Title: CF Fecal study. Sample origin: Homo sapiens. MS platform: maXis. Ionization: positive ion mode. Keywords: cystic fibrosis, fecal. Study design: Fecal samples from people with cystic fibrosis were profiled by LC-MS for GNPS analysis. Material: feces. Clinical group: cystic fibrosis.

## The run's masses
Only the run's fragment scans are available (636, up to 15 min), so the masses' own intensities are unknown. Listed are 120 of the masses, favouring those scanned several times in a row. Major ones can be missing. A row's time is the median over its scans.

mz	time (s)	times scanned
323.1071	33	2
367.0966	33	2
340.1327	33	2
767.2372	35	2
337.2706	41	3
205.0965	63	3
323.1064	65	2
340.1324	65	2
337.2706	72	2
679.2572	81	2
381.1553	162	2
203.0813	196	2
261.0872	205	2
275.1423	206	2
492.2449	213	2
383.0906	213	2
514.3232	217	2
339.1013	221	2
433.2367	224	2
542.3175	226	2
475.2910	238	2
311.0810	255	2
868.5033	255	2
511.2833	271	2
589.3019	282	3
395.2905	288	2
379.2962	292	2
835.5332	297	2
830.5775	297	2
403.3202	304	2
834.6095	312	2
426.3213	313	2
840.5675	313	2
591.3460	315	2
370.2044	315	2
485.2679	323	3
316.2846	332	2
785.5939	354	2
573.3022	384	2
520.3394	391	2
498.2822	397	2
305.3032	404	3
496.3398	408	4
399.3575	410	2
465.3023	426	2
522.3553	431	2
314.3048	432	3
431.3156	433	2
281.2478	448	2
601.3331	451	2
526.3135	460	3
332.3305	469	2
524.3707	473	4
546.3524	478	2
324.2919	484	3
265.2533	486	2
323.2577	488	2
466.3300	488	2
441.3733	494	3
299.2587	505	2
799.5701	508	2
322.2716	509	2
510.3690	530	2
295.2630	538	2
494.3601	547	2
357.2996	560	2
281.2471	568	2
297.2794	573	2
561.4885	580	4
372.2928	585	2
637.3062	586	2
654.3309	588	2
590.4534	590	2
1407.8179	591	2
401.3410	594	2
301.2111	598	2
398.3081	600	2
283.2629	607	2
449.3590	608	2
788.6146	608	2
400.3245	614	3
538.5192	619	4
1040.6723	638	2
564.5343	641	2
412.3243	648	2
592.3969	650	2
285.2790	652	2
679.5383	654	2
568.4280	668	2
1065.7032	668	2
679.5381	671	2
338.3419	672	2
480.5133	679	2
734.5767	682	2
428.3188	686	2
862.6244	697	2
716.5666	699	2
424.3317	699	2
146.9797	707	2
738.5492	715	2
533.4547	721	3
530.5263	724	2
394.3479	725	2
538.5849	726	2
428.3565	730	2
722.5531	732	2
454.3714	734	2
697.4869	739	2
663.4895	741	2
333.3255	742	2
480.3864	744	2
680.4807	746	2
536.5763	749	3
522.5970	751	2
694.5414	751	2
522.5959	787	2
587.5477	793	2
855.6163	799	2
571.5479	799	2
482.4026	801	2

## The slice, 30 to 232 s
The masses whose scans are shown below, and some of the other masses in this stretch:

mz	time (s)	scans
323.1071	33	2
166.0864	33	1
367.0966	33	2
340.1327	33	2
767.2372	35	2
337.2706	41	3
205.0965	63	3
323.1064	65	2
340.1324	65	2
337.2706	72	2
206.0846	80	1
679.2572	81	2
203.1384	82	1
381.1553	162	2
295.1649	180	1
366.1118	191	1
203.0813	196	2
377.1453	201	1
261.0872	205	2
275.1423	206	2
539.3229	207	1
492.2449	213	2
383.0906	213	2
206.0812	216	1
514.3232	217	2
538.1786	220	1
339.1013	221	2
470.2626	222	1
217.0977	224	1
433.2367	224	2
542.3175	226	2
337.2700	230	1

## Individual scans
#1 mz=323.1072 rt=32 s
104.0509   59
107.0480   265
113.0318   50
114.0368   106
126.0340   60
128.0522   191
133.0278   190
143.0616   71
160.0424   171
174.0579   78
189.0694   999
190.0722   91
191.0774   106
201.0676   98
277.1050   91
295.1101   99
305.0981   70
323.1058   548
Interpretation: Ion C15H19N2O4S+, likely [M+H]+ of C15H18N2O4S; structure open.
Peaks:
m/z 323.1058 C15H19N2O4S+ precursor
m/z 295.1101 C14H19N2O3S+ (CO lost)
m/z 189.0694 C7H13N2O2S+ (C8H6O2 lost)
m/z 174.0579 C7H12NO2S+ (C8H7NO2 lost)
m/z 160.0424 C6H10NO2S+ (C9H9NO2 lost)
m/z 133.0278 C8H5O2+ (C7H14N2O2S lost)
m/z 128.0522 C6H10NS+ (C9H9NO4 lost)
m/z 114.0368 C5H8NS+
m/z 107.0480 C7H7O+

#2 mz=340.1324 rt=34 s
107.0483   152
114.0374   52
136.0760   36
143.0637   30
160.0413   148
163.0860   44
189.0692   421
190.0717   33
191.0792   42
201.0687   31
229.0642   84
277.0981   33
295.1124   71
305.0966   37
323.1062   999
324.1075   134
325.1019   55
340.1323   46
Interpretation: Tentatively CC1(C)SC(CNC(=O)C(N)c2ccc(O)cc2)NC1C(=O)O or a related isomer (C15H21N3O4S, [M+H]+). Likely class: Carboxylic acids and derivatives.
Peaks:
m/z 340.1323 C15H22N3O4S+ precursor
m/z 323.1062 C15H19N2O4S+ (NH3 lost)
m/z 229.0642 C9H13N2O3S+ (C6H9NO lost)
m/z 189.0692 C7H13N2O2S+ (C8H9NO2 lost)
m/z 163.0860 C9H11N2O+ (C6H11NO3S lost)
m/z 114.0374 C5H8NS+
m/z 107.0483 C7H7O+
Candidates for C15H21N3O4S [M+H]+, with the chance of each:
0.41 CC1(C)SC(CNC(=O)C(N)c2ccc(O)cc2)NC1C(=O)O
0.59 something else

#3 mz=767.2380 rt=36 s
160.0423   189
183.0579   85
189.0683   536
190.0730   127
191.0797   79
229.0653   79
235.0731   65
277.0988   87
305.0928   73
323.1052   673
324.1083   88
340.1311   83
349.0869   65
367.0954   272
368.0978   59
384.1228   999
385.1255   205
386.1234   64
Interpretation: Best ion formula, uncertain: C32H43N6O12S2+. Likely class: Carboxylic acids and derivatives.
Peaks:
m/z 189.0683 C7H13N2O2S+
m/z 183.0579 C8H11N2OS+
m/z 160.0423 C6H10NO2S+

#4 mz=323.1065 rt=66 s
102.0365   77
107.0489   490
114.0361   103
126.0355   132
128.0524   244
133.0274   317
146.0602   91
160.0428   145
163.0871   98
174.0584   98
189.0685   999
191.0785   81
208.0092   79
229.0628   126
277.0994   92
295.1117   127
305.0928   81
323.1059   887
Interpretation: Ion C15H19N2O4S+, likely [M+H]+ of C15H18N2O4S; structure open.
Peaks:
m/z 323.1059 C15H19N2O4S+ precursor
m/z 295.1117 C14H19N2O3S+ (CO lost)
m/z 277.0994 C14H17N2O2S+ (CH2O2 lost)
m/z 229.0628 C9H13N2O3S+ (C6H6O lost)
m/z 189.0685 C7H13N2O2S+ (C8H6O2 lost)
m/z 174.0584 C7H12NO2S+ (C8H7NO2 lost)
m/z 163.0871 C9H11N2O+ (C6H8O3S lost)
m/z 160.0428 C6H10NO2S+ (C9H9NO2 lost)
m/z 146.0602 C9H8NO+ (C6H11NO3S lost)
m/z 133.0274 C8H5O2+ (C7H14N2O2S lost)
m/z 128.0524 C6H10NS+ (C9H9NO4 lost)
m/z 114.0361 C5H8NS+
m/z 107.0489 C7H7O+
m/z 102.0365 C4H8NS+

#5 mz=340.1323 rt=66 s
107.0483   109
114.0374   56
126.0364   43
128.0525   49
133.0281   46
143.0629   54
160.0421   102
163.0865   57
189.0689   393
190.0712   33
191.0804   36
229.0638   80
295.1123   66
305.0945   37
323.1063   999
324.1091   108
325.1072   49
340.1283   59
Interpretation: Tentatively CC1(C)SC(CNC(=O)C(N)c2ccc(O)cc2)NC1C(=O)O or a related isomer (C15H21N3O4S, [M+H]+). Likely class: Carboxylic acids and derivatives.
Peaks:
m/z 340.1283 C15H22N3O4S+ precursor
m/z 323.1063 C15H19N2O4S+ (NH3 lost)
m/z 229.0638 C9H13N2O3S+ (C6H9NO lost)
m/z 189.0689 C7H13N2O2S+ (C8H9NO2 lost)
m/z 163.0865 C9H11N2O+ (C6H11NO3S lost)
m/z 160.0421 C6H10NO2S+ (C9H12N2O2 lost)
m/z 143.0629 C6H11N2S+ (C9H11NO4 lost)
m/z 133.0281 C8H5O2+
m/z 128.0525 C6H10NS+
m/z 126.0364 C6H8NS+
m/z 114.0374 C5H8NS+
m/z 107.0483 C7H7O+
Candidates for C15H21N3O4S [M+H]+, with the chance of each:
0.41 CC1(C)SC(CNC(=O)C(N)c2ccc(O)cc2)NC1C(=O)O
0.59 something else

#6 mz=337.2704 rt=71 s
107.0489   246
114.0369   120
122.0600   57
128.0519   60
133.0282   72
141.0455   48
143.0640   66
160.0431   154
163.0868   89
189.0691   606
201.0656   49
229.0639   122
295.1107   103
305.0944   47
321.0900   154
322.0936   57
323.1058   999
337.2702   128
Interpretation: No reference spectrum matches. Formula: undetermined. Low-mass fragments fit 122.0600 C7H8NO+, 107.0489 C7H7O+.

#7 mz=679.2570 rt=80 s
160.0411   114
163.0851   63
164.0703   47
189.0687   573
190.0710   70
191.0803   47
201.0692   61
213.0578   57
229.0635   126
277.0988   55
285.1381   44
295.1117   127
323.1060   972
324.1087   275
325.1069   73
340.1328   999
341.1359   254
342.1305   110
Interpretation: The ion is C30H43N6O8S2+. Likely class: Carboxylic acids and derivatives.
Peaks:
m/z 191.0803 C10H11N2O2+
m/z 164.0703 C9H10NO2+

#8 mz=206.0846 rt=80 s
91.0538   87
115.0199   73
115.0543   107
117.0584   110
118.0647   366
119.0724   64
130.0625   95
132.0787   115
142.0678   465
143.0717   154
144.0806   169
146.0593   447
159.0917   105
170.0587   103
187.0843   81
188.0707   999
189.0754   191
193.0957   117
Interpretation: Best ion formula, uncertain: C8H16NO3S+. This spectrum alone may not be enough to confirm it.

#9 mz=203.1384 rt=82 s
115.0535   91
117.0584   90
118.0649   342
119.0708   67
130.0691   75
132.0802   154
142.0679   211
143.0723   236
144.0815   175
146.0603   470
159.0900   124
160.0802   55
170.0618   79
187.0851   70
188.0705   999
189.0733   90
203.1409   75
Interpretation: The ion is C9H19N2O3+. Much of the strong signal is not assigned to this ion.

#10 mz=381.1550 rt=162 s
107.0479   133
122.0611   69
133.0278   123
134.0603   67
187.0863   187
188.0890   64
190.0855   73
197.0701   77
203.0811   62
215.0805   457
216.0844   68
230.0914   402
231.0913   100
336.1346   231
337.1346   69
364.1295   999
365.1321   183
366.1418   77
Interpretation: Ion C20H21N4O4+, likely [M+H]+ of C20H20N4O4; structure open.
Peaks:
m/z 364.1295 C20H18N3O4+ (NH3 lost)
m/z 336.1346 C19H18N3O3+ (CH3NO lost)
m/z 231.0913 C16H11N2+ (C4H10N2O4 lost)
m/z 230.0914 C12H12N3O2+ (C8H9NO2 lost)
m/z 215.0805 C12H11N2O2+ (C8H10N2O2 lost)
m/z 203.0811 C11H11N2O2+ (C9H10N2O2 lost)
m/z 197.0701 C12H9N2O+ (C8H12N2O3 lost)
m/z 190.0855 C11H12NO2+ (C9H9N3O2 lost)
m/z 187.0863 C11H11N2O+ (C9H10N2O3 lost)
m/z 134.0603 C8H8NO+
m/z 133.0278 C8H5O2+
m/z 107.0479 C5H5N3+•

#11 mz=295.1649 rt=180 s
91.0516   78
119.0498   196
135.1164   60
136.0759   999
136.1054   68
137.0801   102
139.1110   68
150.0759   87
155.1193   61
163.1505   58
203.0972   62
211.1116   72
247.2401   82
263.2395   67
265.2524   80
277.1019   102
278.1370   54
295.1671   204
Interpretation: Ion C15H23N2O4+, likely [M+H]+ of C15H22N2O4; structure open. Likely class: Carboxylic acids and derivatives.
Peaks:
m/z 295.1671 C15H23N2O4+ precursor
m/z 278.1370 C15H20NO4+ (NH3 lost)
m/z 150.0759 C5H12NO4+ (C10H11N lost)
m/z 139.1110 C9H15O+ (C6H8N2O3 lost)
m/z 136.0759 C8H10NO+ (C7H13NO3 lost)
m/z 135.1164 C10H15+ (C5H8N2O4 lost)
m/z 119.0498 C8H7O+ (C7H16N2O3 lost)
Candidates for C15H22N2O4 [M+H]+, with the chance of each:
0.13 H-Tyr-Leu-OH, CC(C)CC(NC(=O)C(N)Cc1ccc(O)cc1)C(=O)O
0.05 H-Tyr-Ile-OH, CCC(C)C(NC(=O)C(N)Cc1ccc(O)cc1)C(=O)O
0.05 CCCCC(NC(=O)C(N)Cc1ccc(O)cc1)C(=O)O
0.77 something else

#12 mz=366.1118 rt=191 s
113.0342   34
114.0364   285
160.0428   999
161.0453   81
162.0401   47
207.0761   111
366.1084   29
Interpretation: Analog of Phenethicillin (CC(Oc1ccccc1)C(=O)NC1C(=O)N2C1SC(C)(C)C2C(=O)O); mass difference +0.9952, +N -CH. 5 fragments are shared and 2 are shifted. Ion C16H20N3O5S+, neutral C16H19N3O5S. The formula is firmer than the structure.
Peaks:
m/z 366.1084 C16H20N3O5S+ precursor
m/z 207.0761 C10H11N2O3+ (C6H9NO2S lost)
m/z 162.0401 C5H8NO5+
m/z 160.0428 C6H10NO2S+
m/z 114.0364 C5H8NS+
m/z 113.0342 C4H5N2O2+

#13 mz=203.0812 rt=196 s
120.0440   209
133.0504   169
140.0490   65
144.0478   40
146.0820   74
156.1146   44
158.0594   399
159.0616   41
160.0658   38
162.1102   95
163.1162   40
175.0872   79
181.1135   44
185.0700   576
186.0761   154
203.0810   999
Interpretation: Ion C11H11N2O2+, likely [M+H]+ of C11H10N2O2; structure open.
Peaks:
m/z 203.0810 C11H11N2O2+ precursor
m/z 185.0700 C11H9N2O+ (H2O lost)
m/z 158.0594 C10H8NO+ (CH3NO lost)
m/z 140.0490 C10H6N+ (CH5NO2 lost)
m/z 120.0440 C7H6NO+ (C4H5NO lost)

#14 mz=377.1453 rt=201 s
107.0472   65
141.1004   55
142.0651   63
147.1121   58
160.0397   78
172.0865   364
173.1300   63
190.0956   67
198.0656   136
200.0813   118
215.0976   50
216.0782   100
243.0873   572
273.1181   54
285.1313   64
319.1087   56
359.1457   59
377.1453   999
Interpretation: Likely Riboflavin, Cc1cc2nc3c(=O)[nH]c(=O)nc-3n(CC(O)C(O)C(O)CO)c2cc1C (C17H20N4O6, [M+H]+). Likely class: Pteridines and derivatives.
Peaks:
m/z 377.1453 C17H21N4O6+ precursor
m/z 273.1181 C10H17N4O5+ (C7H4O lost)
m/z 243.0873 C12H11N4O2+ (C5H10O4 lost)
m/z 216.0782 C13H12O3+•
m/z 200.0813 C11H10N3O+ (C6H11NO5 lost)
m/z 198.0656 C11H8N3O+ (C6H13NO5 lost)
m/z 172.0865 C10H10N3+
m/z 160.0397 C9H6NO2+
m/z 147.1121 C6H15N2O2+
m/z 142.0651 C10H8N+
m/z 107.0472 C5H5N3+•
Candidates for C17H20N4O6 [M+H]+, with the chance of each:
0.81 Riboflavin, Cc1cc2nc3c(=O)[nH]c(=O)nc-3n(CC(O)C(O)C(O)CO)c2cc1C
0.05 Cc1cc2nc3[nH]c(=O)n(CC(O)C(O)C(O)CO)c(=O)c3nc2cc1C
0.14 something else

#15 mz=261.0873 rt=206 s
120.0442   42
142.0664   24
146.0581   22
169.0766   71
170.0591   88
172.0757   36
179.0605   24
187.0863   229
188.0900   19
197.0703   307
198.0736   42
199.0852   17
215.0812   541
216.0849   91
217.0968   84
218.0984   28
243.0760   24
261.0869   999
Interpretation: Ion C13H13N2O4+, likely [M+H]+ of C13H12N2O4; structure open.
Peaks:
m/z 261.0869 C13H13N2O4+ precursor
m/z 243.0760 C13H11N2O3+ (H2O lost)
m/z 217.0968 C12H13N2O2+ (CO2 lost)
m/z 215.0812 C12H11N2O2+ (CH2O2 lost)
m/z 197.0703 C12H9N2O+ (CH2O2 + H2O lost)
m/z 187.0863 C11H11N2O+ (C2H2O3 lost)
m/z 179.0605 C12H7N2+
m/z 172.0757 C11H10NO+ (C2H3NO3 lost)
m/z 170.0591 C11H8NO+ (C2H5NO3 lost)
m/z 169.0766 C11H9N2+ (C2H4O4 lost)
m/z 120.0442 C7H6NO+ (C6H7NO3 lost)
Candidates for C13H12N2O4 [M+H]+, with the chance of each:
0.12 O=C(O)C1CC2=C3CC=CC=C3N=C2C(C(=O)O)N1
0.06 2-[(2-oxo-1H-quinoline-4-carbonyl)amino]propanoic acid, CC(NC(=O)c1cc(=O)[nH]c2ccccc12)C(=O)O
0.06 O=C(O)C1CCC2C(=O)Nc3ccccc3C(=O)N12 (in silico)
0.76 something else

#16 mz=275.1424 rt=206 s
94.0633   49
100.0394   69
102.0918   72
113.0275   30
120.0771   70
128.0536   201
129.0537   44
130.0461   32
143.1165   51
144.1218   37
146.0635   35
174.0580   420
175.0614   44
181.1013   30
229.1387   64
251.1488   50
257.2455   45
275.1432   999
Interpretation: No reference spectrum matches. Formula: undetermined. Low-mass fragments fit 102.0918 C5H12NO+, 100.0394 C4H6NO2+.

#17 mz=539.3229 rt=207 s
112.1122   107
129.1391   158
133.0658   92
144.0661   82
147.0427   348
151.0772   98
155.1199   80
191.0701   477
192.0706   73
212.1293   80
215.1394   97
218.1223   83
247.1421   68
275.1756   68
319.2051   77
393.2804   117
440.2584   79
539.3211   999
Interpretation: Ion C30H43N4O5+, likely [M+H]+ of C30H42N4O5; structure open.
Peaks:
m/z 539.3211 C30H43N4O5+ precursor
m/z 440.2584 C28H32N4O+•
m/z 319.2051 C23H27O+
m/z 275.1756 C16H23N2O2+
m/z 215.1394 C10H19N2O3+
m/z 212.1293 C14H16N2+•
m/z 191.0701 C11H11O3+
m/z 147.0427 C7H5N3O+•
m/z 144.0661 C6H10NO3+
m/z 129.1391 C7H17N2+
m/z 112.1122 C7H14N+
Candidates for C30H42N4O5 [M+H]+, with the chance of each:
0.13 COc1ccc(C=CC(=O)N2CCCCNCCCNC(c3ccc(O)cc3)CC(=O)NCCC2)cc1OC (in silico)
0.87 something else

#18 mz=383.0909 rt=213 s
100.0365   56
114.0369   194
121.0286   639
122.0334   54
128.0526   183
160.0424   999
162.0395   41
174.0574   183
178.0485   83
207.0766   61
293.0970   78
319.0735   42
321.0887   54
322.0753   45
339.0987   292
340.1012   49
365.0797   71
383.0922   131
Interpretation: Ion C16H19N2O7S+, likely [M+H]+ of C16H18N2O7S; structure open. Likely class: Carboxylic acids and derivatives.
Peaks:
m/z 383.0922 C16H19N2O7S+ precursor
m/z 365.0797 C16H17N2O6S+ (H2O lost)
m/z 339.0987 C15H19N2O5S+ (CO2 lost)
m/z 322.0753 C15H16NO5S+ (CH3NO2 lost)
m/z 321.0887 C15H17N2O4S+ (CH2O3 lost)
m/z 319.0735 C15H15N2O4S+ (CH2O2 + H2O lost)
m/z 207.0766 C10H11N2O3+ (C6H8O4S lost)
m/z 178.0485 C9H8NO3+
m/z 174.0574 C7H12NO2S+
m/z 162.0395 C5H8NO5+
m/z 160.0424 C6H10NO2S+
m/z 128.0526 C6H10NS+
m/z 121.0286 C7H5O2+
m/z 114.0369 C5H8NS+
Candidates for C16H18N2O7S [M+H]+, with the chance of each:
0.22 CC1(C)SC(C(NC(=O)C(=O)c2ccc(O)cc2)C(=O)O)NC1C(=O)O (in silico)
0.78 something else

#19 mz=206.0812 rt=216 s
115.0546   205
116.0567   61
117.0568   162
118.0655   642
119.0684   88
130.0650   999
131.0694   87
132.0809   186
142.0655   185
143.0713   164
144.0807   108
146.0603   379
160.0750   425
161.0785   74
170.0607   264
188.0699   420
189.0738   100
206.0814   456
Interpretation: Neutral formula C11H11NO3 ([M+H]+); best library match Indolelactic acid, SMILES O=C(O)C(O)Cc1c[nH]c2ccccc12. Belongs to Organoheterocyclic compounds / Indoles and derivatives.
Peaks:
m/z 206.0814 C11H12NO3+ precursor
m/z 188.0699 C11H10NO2+ (H2O lost)
m/z 170.0607 C11H8NO+ (2 H2O lost)
m/z 160.0750 C10H10NO+ (CH2O2 lost)
m/z 146.0603 C9H8NO+ (C2H4O2 lost)
m/z 144.0807 C10H10N+ (CH2O3 lost)
m/z 142.0655 C10H8N+ (CH2O2 + H2O lost)
m/z 132.0809 C9H10N+ (C2H2O3 lost)
m/z 130.0650 C9H8N+ indolylmethyl (quinolinium)
m/z 118.0655 C8H8N+ (C3H4O3 lost)
m/z 117.0568 C8H7N+•
m/z 115.0546 C9H7+ (C2H5NO3 lost)

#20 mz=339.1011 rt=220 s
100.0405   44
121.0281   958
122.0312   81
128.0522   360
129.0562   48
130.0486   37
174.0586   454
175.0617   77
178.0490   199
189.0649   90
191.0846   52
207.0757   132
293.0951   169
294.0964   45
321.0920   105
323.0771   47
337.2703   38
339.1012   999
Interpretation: Ion C15H19N2O5S+, likely [M+H]+ of C15H18N2O5S; structure open. Likely class: Carboxylic acids and derivatives.
Peaks:
m/z 339.1012 C15H19N2O5S+ precursor
m/z 293.0951 C14H17N2O3S+ (CH2O2 lost)
m/z 207.0757 C10H11N2O3+ (C5H8O2S lost)
m/z 191.0846 C7H15N2O2S+ (C8H4O3 lost)
m/z 189.0649 C10H9N2O2+ (C5H10O3S lost)
m/z 178.0490 C9H8NO3+ (C6H11NO2S lost)
m/z 174.0586 C7H12NO2S+ (C8H7NO3 lost)
m/z 128.0522 C6H10NS+
m/z 121.0281 C7H5O2+
Candidates for C15H18N2O5S [M+H]+, with the chance of each:
0.12 CC1(C)SC(CNC(=O)C(=O)c2ccc(O)cc2)NC1C(=O)O (in silico)
0.04 CC1(C)SC(C(C=O)NC(=O)c2ccccc2O)NC1C(=O)O (in silico)
0.84 something else

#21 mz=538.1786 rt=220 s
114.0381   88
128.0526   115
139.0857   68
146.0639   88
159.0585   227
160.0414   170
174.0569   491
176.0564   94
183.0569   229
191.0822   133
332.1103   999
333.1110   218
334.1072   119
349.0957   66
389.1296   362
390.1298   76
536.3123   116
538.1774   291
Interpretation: Ion C23H32N5O6S2+, likely [M+H]+ of C23H31N5O6S2; structure open.
Peaks:
m/z 538.1774 C23H32N5O6S2+ precursor
m/z 390.1298 C19H24N3O2S2+ (C4H8N2O4 lost)
m/z 389.1296 C15H25N4O4S2+ (C8H7NO2 lost)
m/z 349.0957 C15H17N4O4S+ (C8H15NO2S lost)
m/z 183.0569 C6H9N5S+•
m/z 160.0414 C6H10NO2S+
m/z 159.0585 C6H11N2OS+
m/z 146.0639 C6H12NOS+
m/z 139.0857 C7H11N2O+
m/z 128.0526 C6H10NS+
Candidates for C23H31N5O6S2 [M+H]+, with the chance of each:
0.23 CC1(C)SC(CNC(=O)C2N3C(=O)C(NC(=O)C(N)c4ccc(O)cc4)C3SC2(C)C)NC1C(=O)O (in silico)
0.77 something else

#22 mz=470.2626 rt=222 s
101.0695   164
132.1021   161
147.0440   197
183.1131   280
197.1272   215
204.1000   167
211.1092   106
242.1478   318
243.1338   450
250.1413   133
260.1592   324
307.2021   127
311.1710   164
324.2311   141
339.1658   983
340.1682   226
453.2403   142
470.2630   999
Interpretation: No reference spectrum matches. Formula: undetermined. Low-mass fragments fit 132.1021 C6H14NO2+.

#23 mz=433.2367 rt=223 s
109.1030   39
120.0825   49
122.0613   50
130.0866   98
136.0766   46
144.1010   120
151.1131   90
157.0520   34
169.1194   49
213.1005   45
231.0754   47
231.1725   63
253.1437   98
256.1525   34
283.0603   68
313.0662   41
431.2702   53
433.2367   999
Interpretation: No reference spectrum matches. Formula: undetermined. Low-mass fragments fit 130.0866 C6H12NO2+.

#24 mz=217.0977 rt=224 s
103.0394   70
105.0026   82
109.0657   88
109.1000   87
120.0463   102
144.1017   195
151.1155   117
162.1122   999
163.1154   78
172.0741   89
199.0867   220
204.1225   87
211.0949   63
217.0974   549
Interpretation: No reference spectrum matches. Formula: undetermined. Losses from the precursor: H2O to 199.0867.

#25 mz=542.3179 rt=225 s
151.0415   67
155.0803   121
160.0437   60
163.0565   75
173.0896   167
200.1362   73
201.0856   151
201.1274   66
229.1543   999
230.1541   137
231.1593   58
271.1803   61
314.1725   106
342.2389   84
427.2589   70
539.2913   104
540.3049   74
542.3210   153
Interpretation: Ion C25H44N5O8+, likely [M+H]+ of C25H43N5O8; structure open. Likely class: Polypeptides.
Peaks:
m/z 542.3210 C25H44N5O8+ precursor
m/z 342.2389 C17H32N3O4+
m/z 314.1725 C16H26O6+•
m/z 271.1803 C17H23N2O+
m/z 230.1541 C15H20NO+
m/z 229.1543 C11H21N2O3+
m/z 201.1274 C14H17O+
m/z 201.0856 C8H13N2O4+
m/z 155.0803 C7H11N2O2+

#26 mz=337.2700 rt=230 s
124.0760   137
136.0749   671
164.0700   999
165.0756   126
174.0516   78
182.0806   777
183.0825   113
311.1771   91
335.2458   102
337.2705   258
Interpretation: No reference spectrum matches. Candidate ion formulas, none certain: C16H37N2O5+ 0.18. Low-mass fragments fit 124.0760 C7H10NO+.

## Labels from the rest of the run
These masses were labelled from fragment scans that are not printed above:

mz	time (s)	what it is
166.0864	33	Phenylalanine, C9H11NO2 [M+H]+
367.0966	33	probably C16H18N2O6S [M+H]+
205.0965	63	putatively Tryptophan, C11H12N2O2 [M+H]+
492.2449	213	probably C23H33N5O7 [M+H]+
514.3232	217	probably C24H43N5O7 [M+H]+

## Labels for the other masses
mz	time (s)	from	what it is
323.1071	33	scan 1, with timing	probably [M+H-NH3]+ of the molecule that gives 340.1327 (tentatively CC1(C)SC(CNC(=O)C(N)c2ccc(O)cc2)NC1C(=O)O or an isomer)
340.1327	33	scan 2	tentatively CC1(C)SC(CNC(=O)C(N)c2ccc(O)cc2)NC1C(=O)O or an isomer, C15H21N3O4S [M+H]+
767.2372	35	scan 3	tentatively C32H43N6O12S2+
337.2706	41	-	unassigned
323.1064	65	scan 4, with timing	probably [M+H-NH3]+ of the molecule that gives 340.1324 (tentatively CC1(C)SC(CNC(=O)C(N)c2ccc(O)cc2)NC1C(=O)O or an isomer)
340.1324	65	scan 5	tentatively CC1(C)SC(CNC(=O)C(N)c2ccc(O)cc2)NC1C(=O)O or an isomer, C15H21N3O4S [M+H]+
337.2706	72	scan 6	unassigned
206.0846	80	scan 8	tentatively C8H16NO3S+
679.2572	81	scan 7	C30H43N6O8S2+
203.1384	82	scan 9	probably C9H19N2O3+ (the spectrum may be mixed)
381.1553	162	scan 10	probably C20H20N4O4 [M+H]+
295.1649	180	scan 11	probably C15H22N2O4 [M+H]+
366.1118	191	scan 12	C16H20N3O5S+
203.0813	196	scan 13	probably C11H10N2O2 [M+H]+
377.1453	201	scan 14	likely Riboflavin, C17H20N4O6 [M+H]+
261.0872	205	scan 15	probably C13H12N2O4 [M+H]+
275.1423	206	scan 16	unassigned
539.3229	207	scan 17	probably C30H42N4O5 [M+H]+
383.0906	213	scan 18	probably C16H18N2O7S [M+H]+
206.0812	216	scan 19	putatively Indolelactic acid, C11H11NO3 [M+H]+
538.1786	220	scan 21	probably C23H31N5O6S2 [M+H]+
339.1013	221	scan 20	probably C15H18N2O5S [M+H]+
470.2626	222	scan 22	unassigned
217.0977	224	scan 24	unassigned
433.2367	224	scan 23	unassigned
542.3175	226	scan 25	probably C25H43N5O8 [M+H]+
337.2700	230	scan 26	unassigned

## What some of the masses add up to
- At 33 s, 2 masses probably come from one molecule, tentatively CC1(C)SC(CNC(=O)C(N)c2ccc(O)cc2)NC1C(=O)O or an isomer (C15H21N3O4S): 340.1327 [M+H]+ and 323.1071 [M+H-NH3]+.
- At 65 s, 2 masses probably come from one molecule, tentatively CC1(C)SC(CNC(=O)C(N)c2ccc(O)cc2)NC1C(=O)O or an isomer (C15H21N3O4S): 340.1324 [M+H]+ and 323.1064 [M+H-NH3]+.